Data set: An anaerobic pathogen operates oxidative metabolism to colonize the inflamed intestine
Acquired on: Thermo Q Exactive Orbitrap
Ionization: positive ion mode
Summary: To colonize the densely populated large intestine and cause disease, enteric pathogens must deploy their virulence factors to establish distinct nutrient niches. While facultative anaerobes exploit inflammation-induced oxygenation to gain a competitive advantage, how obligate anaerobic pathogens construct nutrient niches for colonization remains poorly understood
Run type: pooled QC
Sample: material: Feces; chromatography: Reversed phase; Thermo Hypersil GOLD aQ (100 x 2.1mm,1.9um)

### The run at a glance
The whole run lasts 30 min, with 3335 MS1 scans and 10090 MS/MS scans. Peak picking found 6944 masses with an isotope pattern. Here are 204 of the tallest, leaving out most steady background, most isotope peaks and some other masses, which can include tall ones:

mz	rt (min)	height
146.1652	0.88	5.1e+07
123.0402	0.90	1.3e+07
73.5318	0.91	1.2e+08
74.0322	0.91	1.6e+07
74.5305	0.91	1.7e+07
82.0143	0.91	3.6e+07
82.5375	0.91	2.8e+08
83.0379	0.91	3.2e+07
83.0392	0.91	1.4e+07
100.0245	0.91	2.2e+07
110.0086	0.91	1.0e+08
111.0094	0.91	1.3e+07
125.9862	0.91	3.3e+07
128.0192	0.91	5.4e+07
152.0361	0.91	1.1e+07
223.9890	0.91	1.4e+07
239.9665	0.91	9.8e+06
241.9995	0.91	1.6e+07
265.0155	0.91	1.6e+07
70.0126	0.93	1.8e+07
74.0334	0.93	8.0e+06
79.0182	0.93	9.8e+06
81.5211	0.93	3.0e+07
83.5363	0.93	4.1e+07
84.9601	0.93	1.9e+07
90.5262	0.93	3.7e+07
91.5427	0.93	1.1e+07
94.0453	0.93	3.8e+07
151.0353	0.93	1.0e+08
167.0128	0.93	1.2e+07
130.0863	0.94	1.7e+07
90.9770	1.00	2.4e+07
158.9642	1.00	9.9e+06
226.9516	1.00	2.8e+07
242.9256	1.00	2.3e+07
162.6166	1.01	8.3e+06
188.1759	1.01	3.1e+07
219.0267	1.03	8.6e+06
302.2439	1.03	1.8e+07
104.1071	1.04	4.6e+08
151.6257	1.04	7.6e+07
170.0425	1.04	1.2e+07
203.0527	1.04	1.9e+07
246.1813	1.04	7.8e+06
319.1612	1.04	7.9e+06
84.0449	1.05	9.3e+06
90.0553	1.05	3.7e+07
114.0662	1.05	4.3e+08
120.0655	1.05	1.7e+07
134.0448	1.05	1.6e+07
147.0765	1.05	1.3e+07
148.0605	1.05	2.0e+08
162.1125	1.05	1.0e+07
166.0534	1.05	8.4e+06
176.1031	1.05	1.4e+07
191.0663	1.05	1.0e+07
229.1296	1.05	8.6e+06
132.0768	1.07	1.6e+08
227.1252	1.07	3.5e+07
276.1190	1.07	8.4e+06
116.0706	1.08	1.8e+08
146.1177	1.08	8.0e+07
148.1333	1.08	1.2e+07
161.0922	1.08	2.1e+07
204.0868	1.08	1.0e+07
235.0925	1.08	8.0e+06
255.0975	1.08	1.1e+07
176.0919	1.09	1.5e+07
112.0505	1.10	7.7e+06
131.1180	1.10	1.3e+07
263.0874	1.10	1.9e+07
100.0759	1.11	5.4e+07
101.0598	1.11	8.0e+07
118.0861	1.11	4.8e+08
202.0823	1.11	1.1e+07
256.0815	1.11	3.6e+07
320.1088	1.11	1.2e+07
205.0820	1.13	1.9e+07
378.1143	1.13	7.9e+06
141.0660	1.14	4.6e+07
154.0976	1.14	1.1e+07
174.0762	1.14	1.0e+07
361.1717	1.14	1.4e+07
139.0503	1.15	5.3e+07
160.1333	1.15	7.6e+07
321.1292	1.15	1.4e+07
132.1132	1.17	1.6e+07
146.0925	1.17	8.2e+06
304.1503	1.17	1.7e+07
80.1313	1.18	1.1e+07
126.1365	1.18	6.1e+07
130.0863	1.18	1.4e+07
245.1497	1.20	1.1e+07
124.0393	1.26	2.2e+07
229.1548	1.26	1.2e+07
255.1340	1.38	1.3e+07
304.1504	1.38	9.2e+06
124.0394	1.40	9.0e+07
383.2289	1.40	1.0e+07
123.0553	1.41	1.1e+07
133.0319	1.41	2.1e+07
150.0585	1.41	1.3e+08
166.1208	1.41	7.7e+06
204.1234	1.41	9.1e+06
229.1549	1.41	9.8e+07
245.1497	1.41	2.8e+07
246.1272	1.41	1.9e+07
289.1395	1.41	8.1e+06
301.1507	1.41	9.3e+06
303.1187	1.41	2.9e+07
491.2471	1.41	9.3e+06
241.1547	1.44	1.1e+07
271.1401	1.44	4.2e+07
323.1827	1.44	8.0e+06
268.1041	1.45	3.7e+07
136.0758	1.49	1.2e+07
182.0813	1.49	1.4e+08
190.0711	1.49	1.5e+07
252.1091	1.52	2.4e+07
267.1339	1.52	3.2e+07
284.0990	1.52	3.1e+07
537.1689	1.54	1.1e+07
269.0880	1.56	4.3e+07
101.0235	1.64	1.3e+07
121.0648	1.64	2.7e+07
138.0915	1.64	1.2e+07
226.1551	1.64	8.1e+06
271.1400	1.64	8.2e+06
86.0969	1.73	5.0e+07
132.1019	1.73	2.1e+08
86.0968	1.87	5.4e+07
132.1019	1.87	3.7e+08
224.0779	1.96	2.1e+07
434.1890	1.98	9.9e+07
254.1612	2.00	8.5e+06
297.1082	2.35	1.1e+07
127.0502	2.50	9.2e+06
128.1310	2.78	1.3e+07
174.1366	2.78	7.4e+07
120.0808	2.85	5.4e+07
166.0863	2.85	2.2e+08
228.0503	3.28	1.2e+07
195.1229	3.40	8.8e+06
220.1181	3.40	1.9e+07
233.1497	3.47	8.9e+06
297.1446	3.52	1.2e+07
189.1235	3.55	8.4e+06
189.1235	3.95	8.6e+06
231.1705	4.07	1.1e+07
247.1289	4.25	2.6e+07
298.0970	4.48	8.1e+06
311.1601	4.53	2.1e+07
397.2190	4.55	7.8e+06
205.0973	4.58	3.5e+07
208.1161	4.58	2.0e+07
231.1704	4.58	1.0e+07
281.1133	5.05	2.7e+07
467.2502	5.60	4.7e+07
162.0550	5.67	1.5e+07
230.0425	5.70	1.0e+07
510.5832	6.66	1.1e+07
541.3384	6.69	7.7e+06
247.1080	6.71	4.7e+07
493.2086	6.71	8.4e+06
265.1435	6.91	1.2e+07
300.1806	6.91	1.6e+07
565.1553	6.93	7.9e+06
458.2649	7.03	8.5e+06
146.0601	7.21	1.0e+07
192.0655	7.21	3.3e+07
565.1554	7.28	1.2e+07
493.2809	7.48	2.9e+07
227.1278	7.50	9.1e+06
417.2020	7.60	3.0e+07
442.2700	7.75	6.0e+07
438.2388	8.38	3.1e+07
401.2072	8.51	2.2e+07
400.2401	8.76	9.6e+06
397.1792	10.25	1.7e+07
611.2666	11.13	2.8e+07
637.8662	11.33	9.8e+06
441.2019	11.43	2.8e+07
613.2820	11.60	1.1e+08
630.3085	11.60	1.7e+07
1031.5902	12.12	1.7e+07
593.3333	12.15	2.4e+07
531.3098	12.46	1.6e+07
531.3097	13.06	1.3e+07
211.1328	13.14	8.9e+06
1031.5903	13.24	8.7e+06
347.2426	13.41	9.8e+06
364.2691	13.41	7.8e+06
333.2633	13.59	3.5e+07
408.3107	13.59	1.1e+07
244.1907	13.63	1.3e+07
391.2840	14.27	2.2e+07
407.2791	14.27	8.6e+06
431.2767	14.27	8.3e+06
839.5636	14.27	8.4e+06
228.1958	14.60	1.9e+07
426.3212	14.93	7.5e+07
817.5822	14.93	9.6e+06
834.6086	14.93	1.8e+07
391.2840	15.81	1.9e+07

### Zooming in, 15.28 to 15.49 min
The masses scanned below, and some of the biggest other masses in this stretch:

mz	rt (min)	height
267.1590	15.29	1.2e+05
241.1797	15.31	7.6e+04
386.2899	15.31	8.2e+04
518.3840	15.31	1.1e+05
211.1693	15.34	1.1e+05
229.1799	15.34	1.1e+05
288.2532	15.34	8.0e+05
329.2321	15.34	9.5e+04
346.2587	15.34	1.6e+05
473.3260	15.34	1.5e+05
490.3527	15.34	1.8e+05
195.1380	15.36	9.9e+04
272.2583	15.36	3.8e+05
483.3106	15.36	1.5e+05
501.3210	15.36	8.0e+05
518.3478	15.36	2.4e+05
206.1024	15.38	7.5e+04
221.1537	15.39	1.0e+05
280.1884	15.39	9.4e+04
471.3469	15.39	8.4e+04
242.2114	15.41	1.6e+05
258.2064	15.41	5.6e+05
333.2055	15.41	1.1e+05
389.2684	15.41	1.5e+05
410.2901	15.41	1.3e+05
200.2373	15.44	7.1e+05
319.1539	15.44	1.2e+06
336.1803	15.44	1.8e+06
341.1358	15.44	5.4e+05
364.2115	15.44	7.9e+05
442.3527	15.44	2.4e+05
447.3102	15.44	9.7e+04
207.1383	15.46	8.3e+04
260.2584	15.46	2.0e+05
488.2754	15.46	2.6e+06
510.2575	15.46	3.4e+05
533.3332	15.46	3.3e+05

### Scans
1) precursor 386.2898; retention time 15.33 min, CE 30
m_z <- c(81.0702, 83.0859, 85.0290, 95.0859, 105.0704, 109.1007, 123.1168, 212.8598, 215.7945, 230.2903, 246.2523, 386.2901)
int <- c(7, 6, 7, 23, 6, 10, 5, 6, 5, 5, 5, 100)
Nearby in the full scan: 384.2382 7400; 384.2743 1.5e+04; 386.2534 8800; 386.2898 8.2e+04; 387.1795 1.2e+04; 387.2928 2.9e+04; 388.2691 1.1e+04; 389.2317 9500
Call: Composition C21H40NO5+; not identified further. (p = 0.93).
Fragment ions:
  386.2901: C21H40NO5+ (precursor)
  123.1168: C9H15+
  109.1007: C8H13+
  105.0704: C8H9+
  95.0859: C7H11+
  85.0290: C4H5O2+
  83.0859: C6H11+
  81.0702: C6H9+

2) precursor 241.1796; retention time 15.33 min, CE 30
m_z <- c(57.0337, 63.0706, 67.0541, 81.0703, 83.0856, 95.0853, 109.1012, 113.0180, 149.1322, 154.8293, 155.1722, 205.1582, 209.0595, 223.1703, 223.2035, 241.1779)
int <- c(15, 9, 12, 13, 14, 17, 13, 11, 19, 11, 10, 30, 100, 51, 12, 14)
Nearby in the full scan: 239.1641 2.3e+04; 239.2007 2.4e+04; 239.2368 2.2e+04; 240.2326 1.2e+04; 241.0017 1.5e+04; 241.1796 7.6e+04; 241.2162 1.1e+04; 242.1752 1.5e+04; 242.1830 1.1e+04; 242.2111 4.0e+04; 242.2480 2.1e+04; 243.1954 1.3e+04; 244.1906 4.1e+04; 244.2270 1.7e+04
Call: Ion formula probably C14H25O3+. (p = 0.78).
Fragment ions:
  241.1779: C14H25O3+ (precursor)
  223.1703: C14H23O2+ (loss of H2O)
  205.1582: C14H21O+ (loss of 2 H2O)
  149.1322: C11H17+ (loss of C3H8O3)
  109.1012: C8H13+
  95.0853: C7H11+
  83.0856: C6H11+
  81.0703: C6H9+
  67.0541: C5H7+
  57.0337: C3H5O+

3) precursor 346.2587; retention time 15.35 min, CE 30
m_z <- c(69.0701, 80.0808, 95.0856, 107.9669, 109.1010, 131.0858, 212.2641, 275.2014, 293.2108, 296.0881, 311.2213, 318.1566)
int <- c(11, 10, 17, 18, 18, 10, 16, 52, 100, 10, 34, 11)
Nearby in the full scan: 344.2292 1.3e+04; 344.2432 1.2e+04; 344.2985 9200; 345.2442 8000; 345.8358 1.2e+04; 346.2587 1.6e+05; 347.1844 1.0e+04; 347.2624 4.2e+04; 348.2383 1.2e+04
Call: Ion C18H36NO5+, likely [M+NH4]+ of C18H32O5; structure open. (p = 0.95).
Fragment ions:
  311.2213: C18H31O4+ (loss of H2O + NH3)
  293.2108: C18H29O3+ (loss of 2 H2O + NH3)
  275.2014: C18H27O2+
  131.0858: C10H11+
  109.1010: C8H13+
  95.0856: C7H11+
  69.0701: C5H9+

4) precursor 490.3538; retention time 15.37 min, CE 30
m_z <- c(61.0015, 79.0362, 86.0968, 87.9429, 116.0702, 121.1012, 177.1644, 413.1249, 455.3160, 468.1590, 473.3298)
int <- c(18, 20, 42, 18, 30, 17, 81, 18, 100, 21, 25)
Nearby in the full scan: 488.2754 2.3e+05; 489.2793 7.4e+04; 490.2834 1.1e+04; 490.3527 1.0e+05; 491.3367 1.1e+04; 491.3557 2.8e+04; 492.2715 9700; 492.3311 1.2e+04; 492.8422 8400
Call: Ion formula probably C29H48NO5+. A better scan would help confirm this. (p = 0.81).
Fragment ions:
  455.3160: C29H43O4+ (loss of H2O + NH3)
  177.1644: C13H21+
  121.1012: C9H13+
  116.0702: C5H10NO2+
  86.0968: C5H12N+

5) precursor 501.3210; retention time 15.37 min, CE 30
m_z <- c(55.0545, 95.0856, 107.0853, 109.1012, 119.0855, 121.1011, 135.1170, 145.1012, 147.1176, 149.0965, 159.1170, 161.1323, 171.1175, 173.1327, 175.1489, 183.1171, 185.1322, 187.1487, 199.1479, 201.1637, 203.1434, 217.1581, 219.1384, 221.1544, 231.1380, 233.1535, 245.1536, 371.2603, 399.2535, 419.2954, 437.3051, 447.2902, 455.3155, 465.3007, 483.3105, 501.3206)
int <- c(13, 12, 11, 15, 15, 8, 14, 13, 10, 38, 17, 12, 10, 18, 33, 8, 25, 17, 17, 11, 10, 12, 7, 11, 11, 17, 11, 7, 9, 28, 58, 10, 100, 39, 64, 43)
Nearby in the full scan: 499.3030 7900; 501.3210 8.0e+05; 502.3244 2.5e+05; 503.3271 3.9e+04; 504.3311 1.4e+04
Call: Composition C30H45O6+; not identified further. (p = 1.00).
Fragment ions:
  501.3206: C30H45O6+ (precursor)
  483.3105: C30H43O5+ (loss of H2O)
  465.3007: C30H41O4+ (loss of 2 H2O)
  455.3155: C29H43O4+ (loss of CH2O2)
  447.2902: C30H39O3+ (loss of 3 H2O)
  437.3051: C29H41O3+ (loss of CH2O2 + H2O)
  419.2954: C29H39O2+
  399.2535: C25H35O4+
  245.1536: C16H21O2+
  233.1535: C15H21O2+
  231.1380: C15H19O2+
  221.1544: C14H21O2+
  219.1384: C14H19O2+
  217.1581: C15H21O+
  203.1434: C14H19O+
  201.1637: C15H21+
  199.1479: C15H19+
  187.1487: C14H19+
  185.1322: C14H17+
  183.1171: C14H15+
  175.1489: C13H19+
  173.1327: C13H17+
  171.1175: C13H15+
  161.1323: C12H17+
  159.1170: C12H15+
  149.0965: C10H13O+
  147.1176: C11H15+
  145.1012: C11H13+
  135.1170: C10H15+
  121.1011: C9H13+
  119.0855: C9H11+
  109.1012: C8H13+
  107.0853: C8H11+
  95.0856: C7H11+
  55.0545: C4H7+

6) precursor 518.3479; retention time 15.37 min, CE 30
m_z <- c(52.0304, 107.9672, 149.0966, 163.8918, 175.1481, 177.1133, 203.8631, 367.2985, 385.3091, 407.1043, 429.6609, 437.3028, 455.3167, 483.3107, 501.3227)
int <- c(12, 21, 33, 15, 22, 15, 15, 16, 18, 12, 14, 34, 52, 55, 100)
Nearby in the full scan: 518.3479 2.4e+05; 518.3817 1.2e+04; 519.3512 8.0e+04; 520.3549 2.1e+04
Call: Elutes with scan 5, and the two masses fit one molecule, C30H44O6, as [M+H]+ there and [M+NH4]+ here. So this ion is probably C30H48NO6+.
Fragment ions:
  501.3227: C30H45O6+ (loss of NH3)
  483.3107: C30H43O5+ (loss of H2O + NH3)
  455.3167: C29H43O4+ (loss of CH5NO2)
  385.3091: C26H41O2+
  367.2985: C26H39O+
  175.1481: C13H19+
  149.0966: C10H13O+

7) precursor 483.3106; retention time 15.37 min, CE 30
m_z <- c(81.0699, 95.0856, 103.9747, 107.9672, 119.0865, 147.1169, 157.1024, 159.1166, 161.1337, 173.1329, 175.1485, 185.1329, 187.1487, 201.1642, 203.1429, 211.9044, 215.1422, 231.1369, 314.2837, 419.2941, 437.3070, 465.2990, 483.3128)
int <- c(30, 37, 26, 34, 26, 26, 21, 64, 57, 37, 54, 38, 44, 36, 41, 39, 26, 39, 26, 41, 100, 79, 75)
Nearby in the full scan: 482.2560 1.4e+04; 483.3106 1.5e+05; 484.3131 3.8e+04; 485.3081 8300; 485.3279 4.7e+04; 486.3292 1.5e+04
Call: Elutes with scan 6, which has this ion among its fragments, so it may be a piece formed before the scan. From this scan alone: Composition C30H43O5+; not identified further. May be an in-source fragment. (p = 0.95).
Fragment ions:
  483.3128: C30H43O5+ (precursor)
  465.2990: C30H41O4+ (loss of H2O)
  419.2941: C29H39O2+ (loss of CH2O2 + H2O)
  203.1429: C14H19O+
  201.1642: C15H21+
  187.1487: C14H19+
  185.1329: C14H17+
  175.1485: C13H19+
  173.1329: C13H17+
  159.1166: C12H15+
  147.1169: C11H15+
  119.0865: C9H11+
  95.0856: C7H11+
  81.0699: C6H9+

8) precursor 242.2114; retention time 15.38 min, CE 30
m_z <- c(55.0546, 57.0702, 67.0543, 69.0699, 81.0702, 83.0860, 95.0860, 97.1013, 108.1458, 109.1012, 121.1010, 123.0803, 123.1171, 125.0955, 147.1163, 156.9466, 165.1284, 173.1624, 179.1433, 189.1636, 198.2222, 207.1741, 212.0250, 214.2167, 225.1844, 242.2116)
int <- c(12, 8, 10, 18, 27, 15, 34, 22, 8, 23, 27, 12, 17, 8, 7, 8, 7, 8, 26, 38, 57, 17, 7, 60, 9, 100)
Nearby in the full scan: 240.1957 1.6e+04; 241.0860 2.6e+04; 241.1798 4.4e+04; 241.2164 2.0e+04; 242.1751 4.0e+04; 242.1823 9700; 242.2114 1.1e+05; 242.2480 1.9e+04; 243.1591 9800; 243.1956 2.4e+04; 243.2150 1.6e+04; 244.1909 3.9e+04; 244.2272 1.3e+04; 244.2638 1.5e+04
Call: Composition C14H28NO2+; not identified further. (p = 0.99).
Fragment ions:
  242.2116: C14H28NO2+ (precursor)
  225.1844: C14H25O2+ (loss of NH3)
  214.2167: C13H28NO+ (loss of CO)
  207.1741: C14H23O+ (loss of H2O + NH3)
  198.2222: C13H28N+ (loss of CO2)
  189.1636: C14H21+ (loss of 2 H2O + NH3)
  179.1433: C12H19O+
  165.1284: C11H17O+
  147.1163: C11H15+
  125.0955: C8H13O+
  123.1171: C9H15+
  123.0803: C8H11O+
  121.1010: C9H13+
  109.1012: C8H13+
  97.1013: C7H13+
  95.0860: C7H11+
  83.0860: C6H11+
  81.0702: C6H9+
  69.0699: C5H9+
  67.0543: C5H7+
  57.0702: C4H9+
  55.0546: C4H7+

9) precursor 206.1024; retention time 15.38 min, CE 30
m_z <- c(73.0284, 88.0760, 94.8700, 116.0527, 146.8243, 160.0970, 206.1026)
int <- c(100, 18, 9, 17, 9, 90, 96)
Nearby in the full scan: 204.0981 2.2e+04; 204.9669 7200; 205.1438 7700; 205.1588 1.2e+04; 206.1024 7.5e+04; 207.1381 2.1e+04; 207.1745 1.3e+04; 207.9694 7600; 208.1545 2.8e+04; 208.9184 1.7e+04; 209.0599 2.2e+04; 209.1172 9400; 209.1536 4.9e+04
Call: Ion C8H16NO5+, likely [M+H]+ of C8H15NO5; structure open. (p = 0.87).
Ranked candidates for C8H15NO5 [M+H]+:
  O=COCCN(CCO)CCOC=O (in silico): 12%
  other: 88%
Fragment ions:
  206.1026: C8H16NO5+ (precursor)
  160.0970: C7H14NO3+ (loss of CH2O2)
  88.0760: C4H10NO+
  73.0284: C3H5O2+

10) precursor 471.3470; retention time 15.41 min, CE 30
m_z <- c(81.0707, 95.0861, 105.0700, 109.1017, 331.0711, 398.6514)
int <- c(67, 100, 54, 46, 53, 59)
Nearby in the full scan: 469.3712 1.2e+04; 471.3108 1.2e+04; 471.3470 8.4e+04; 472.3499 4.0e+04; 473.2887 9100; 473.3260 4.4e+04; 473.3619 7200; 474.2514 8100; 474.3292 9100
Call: Composition C30H47O4+; not identified further. (p = 0.94).
Ranked candidates for C30H48O5 [M+H-H2O]+:
  CC(=O)OCC(C)C(C)C=CC(C)C1CCC2C3CC(=O)C4(O)CC(O)CCC4(C)C3CCC12C: 12%
  other: 88%
Fragment ions:
  109.1017: C8H13+
  105.0700: C8H9+
  95.0861: C7H11+
  81.0707: C6H9+

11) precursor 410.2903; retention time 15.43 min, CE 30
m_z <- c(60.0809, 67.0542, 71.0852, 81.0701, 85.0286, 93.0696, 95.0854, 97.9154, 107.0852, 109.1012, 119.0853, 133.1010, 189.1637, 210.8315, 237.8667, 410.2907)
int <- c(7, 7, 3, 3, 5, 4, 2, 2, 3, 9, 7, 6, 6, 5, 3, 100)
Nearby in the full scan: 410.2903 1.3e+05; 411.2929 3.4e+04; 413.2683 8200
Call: Level 3: CAR 16:3;O | C23H39NO5 | [M+H]+.
Fragment ions:
  410.2907: C23H40NO5+ (precursor)
  189.1637: C14H21+
  133.1010: C10H13+
  119.0853: C9H11+
  109.1012: C8H13+
  107.0852: C8H11+
  95.0854: C7H11+
  93.0696: C7H9+
  85.0286: C4H5O2+
  81.0701: C6H9+
  71.0852: C5H11+
  67.0542: C5H7+
  60.0809: C3H10N+

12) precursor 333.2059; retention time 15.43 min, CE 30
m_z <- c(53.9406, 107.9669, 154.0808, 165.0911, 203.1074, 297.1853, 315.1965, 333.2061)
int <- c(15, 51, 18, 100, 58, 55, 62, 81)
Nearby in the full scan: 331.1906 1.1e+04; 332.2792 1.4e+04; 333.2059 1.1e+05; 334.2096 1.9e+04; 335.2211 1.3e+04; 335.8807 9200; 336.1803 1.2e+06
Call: Composition C20H29O4+; not identified further. (p = 1.00).
Fragment ions:
  333.2061: C20H29O4+ (precursor)
  315.1965: C20H27O3+ (loss of H2O)
  297.1853: C20H25O2+ (loss of 2 H2O)
  203.1074: C13H15O2+
  165.0911: C10H13O2+

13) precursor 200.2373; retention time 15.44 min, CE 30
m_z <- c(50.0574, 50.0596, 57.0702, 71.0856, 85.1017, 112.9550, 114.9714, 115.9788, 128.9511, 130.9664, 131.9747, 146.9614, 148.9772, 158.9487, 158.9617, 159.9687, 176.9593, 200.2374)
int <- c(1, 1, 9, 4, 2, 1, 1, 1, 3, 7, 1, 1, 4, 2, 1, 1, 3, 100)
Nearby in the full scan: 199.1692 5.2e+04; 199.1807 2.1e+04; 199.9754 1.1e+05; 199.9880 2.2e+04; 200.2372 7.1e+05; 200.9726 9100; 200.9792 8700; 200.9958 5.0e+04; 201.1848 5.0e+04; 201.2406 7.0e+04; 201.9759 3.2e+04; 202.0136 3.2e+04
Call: Composition C13H30N+; not identified further.

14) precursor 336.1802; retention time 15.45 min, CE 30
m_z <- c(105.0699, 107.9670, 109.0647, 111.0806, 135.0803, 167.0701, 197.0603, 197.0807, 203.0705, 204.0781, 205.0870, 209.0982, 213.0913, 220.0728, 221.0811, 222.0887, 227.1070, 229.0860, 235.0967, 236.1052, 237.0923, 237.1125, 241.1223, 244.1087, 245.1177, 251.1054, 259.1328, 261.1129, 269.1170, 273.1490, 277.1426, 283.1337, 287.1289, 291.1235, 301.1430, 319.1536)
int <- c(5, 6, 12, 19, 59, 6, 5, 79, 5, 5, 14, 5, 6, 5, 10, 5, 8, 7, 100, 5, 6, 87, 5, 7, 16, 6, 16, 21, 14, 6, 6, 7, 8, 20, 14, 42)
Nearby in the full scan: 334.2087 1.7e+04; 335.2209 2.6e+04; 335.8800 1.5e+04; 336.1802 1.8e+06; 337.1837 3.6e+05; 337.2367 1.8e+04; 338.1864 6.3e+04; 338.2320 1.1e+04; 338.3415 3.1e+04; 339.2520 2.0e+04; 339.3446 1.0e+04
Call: Ion C18H26NO5+, likely [M+NH4]+ of C18H22O5; structure open. (p = 0.86).
Ranked candidates for C18H22O5 [M+NH4]+:
  COc1c(O)c(C)c2c(c1OC)OC(C)(CC=CC(C)=O)C=C2 (in silico): 11%
  other: 89%
Fragment ions:
  319.1536: C18H23O5+ (loss of NH3)
  301.1430: C18H21O4+ (loss of H2O + NH3)
  291.1235: C16H19O5+ (loss of C2H7N)
  287.1289: C17H19O4+
  283.1337: C18H19O3+ (loss of 2 H2O + NH3)
  273.1490: C17H21O3+ (loss of CH5NO2)
  269.1170: C17H17O3+
  261.1129: C15H17O4+ (loss of C3H9NO)
  259.1328: C16H19O3+ (loss of C2H7NO2)
  245.1177: C15H17O3+ (loss of C3H9NO2)
  241.1223: C16H17O2+
  237.1125: C13H17O4+ (loss of C5H9NO)
  235.0967: C13H15O4+
  227.1070: C15H15O2+
  221.0811: C12H13O4+
  205.0870: C12H13O3+
  203.0705: C12H11O3+
  197.0807: C10H13O4+
  167.0701: C9H11O3+
  135.0803: C9H11O+
  111.0806: C7H11O+
  109.0647: C7H9O+
  105.0699: C8H9+

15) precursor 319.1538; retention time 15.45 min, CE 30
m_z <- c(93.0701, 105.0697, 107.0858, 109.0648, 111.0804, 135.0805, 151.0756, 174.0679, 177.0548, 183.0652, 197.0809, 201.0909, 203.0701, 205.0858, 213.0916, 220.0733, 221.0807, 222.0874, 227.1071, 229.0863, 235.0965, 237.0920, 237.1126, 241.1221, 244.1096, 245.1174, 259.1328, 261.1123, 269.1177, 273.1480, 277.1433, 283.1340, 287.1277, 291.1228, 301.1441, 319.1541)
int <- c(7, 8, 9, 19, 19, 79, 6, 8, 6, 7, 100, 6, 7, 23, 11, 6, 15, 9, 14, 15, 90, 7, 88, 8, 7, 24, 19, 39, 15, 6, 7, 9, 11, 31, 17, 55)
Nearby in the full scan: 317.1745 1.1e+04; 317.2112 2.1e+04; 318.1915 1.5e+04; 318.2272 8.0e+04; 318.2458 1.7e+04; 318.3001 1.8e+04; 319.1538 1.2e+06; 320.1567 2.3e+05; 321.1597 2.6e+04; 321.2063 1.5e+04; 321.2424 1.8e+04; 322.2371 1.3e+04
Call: Appears at about the same time as scan 14, and together they fit one molecule, C18H22O5, as [M+NH4]+ there and [M+H]+ here. That would make the ion C18H23O5+.
Fragment ions:
  319.1541: C18H23O5+ (precursor)
  301.1441: C18H21O4+ (loss of H2O)
  291.1228: C16H19O5+ (loss of C2H4)
  287.1277: C17H19O4+ (loss of CH4O)
  283.1340: C18H19O3+ (loss of 2 H2O)
  277.1433: C16H21O4+ (loss of C2H2O)
  273.1480: C17H21O3+ (loss of CH2O2)
  269.1177: C17H17O3+
  261.1123: C15H17O4+ (loss of C3H6O)
  259.1328: C16H19O3+ (loss of C2H4O2)
  245.1174: C15H17O3+ (loss of C3H6O2)
  241.1221: C16H17O2+ (loss of C2H6O3)
  237.1126: C13H17O4+ (loss of C5H6O)
  237.0920: C16H13O2+
  235.0965: C13H15O4+ (loss of C5H8O)
  229.0863: C14H13O3+ (loss of C4H10O2)
  227.1071: C15H15O2+ (loss of C3H8O3)
  221.0807: C12H13O4+ (loss of C6H10O)
  213.0916: C14H13O2+
  205.0858: C12H13O3+
  203.0701: C12H11O3+
  201.0909: C13H13O2+
  197.0809: C10H13O4+
  183.0652: C9H11O4+
  177.0548: C10H9O3+
  151.0756: C9H11O2+
  135.0805: C9H11O+
  111.0804: C7H11O+
  109.0648: C7H9O+
  107.0858: C8H11+
  105.0697: C8H9+
  93.0701: C7H9+

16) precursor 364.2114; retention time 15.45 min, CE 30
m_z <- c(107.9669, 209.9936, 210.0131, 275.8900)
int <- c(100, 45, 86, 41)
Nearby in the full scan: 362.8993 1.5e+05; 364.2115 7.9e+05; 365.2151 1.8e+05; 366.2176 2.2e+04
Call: Ion formula probably C20H30NO5+. A better scan would help confirm this. Some main peaks are unassigned, so the spectrum may be mixed.

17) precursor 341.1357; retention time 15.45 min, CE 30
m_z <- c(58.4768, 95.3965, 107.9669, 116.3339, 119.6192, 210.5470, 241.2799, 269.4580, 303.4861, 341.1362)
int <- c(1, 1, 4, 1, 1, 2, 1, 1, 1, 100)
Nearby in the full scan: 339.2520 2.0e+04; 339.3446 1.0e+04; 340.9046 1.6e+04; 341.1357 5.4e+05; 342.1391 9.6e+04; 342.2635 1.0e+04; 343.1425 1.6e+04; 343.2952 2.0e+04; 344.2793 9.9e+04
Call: Elutes with scan 14, and together they fit one molecule, C18H22O5, as [M+NH4]+ there and [M+Na]+ here. The ion is then C18H22NaO5+.

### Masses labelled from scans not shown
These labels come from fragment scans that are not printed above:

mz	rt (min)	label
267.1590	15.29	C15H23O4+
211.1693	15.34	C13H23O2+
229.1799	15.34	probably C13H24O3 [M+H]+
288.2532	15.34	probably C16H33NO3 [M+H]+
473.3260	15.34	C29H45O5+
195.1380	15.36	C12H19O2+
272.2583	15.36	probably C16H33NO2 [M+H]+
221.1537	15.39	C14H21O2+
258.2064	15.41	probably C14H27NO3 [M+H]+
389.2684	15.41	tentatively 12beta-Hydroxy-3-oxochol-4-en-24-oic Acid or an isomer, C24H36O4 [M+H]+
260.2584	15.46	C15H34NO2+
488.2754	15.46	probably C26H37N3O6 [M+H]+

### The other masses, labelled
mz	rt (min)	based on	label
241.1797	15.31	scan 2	tentatively C14H25O3+
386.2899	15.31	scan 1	C21H40NO5+
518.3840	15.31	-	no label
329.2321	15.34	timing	probably [M+H]+ of the molecule that gives 346.2587 (C18H32O5)
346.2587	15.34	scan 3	probably C18H32O5 [M+NH4]+
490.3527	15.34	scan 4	tentatively C29H48NO5+
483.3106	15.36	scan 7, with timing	C30H43O5+, probably an in-source fragment of the molecule that gives 518.3478 (C30H44O6)
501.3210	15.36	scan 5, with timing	probably [M+H]+ of the molecule that gives 518.3478 (C30H44O6)
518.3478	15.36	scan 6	probably C30H44O6 [M+NH4]+
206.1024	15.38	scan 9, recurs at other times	probably C8H15NO5 [M+H]+ (perhaps background, or a peak's tail)
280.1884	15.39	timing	probably [M+Na]+ of the molecule that gives 258.2064 (C14H27NO3)
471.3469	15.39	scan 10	C30H47O4+
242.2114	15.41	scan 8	C14H28NO2+
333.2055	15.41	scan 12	C20H29O4+
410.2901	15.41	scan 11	CAR 16:3;O, C23H39NO5 [M+H]+
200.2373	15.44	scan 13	probably C13H30N+
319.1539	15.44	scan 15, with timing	probably [M+H]+ of the molecule that gives 336.1803 (C18H22O5)
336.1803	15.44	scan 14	probably C18H22O5 [M+NH4]+
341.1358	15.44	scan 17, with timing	probably [M+Na]+ of the molecule that gives 336.1803 (C18H22O5)
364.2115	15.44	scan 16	tentatively C20H30NO5+ (the spectrum may be mixed)
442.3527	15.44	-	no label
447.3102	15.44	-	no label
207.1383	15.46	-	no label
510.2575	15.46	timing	probably [M+Na]+ of the molecule that gives 488.2754 (C26H37N3O6)
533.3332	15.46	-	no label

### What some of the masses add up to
- At 15.34 min, 2 masses probably come from one molecule, C18H32O5: 346.2587 [M+NH4]+ and 329.2321 [M+H]+.
- At 15.36 min, 3 masses probably come from one molecule, C30H44O6: 518.3478 [M+NH4]+, 501.3210 [M+H]+ and 483.3106 fragment.
- At 15.41 min, 2 masses probably come from one molecule, C14H27NO3: 258.2064 [M+H]+ and 280.1884 [M+Na]+.
- At 15.44 min, 3 masses probably come from one molecule, C18H22O5: 336.1803 [M+NH4]+, 319.1539 [M+H]+ and 341.1358 [M+Na]+.
- At 15.46 min, 2 masses probably come from one molecule, C26H37N3O6: 488.2754 [M+H]+ and 510.2575 [M+Na]+.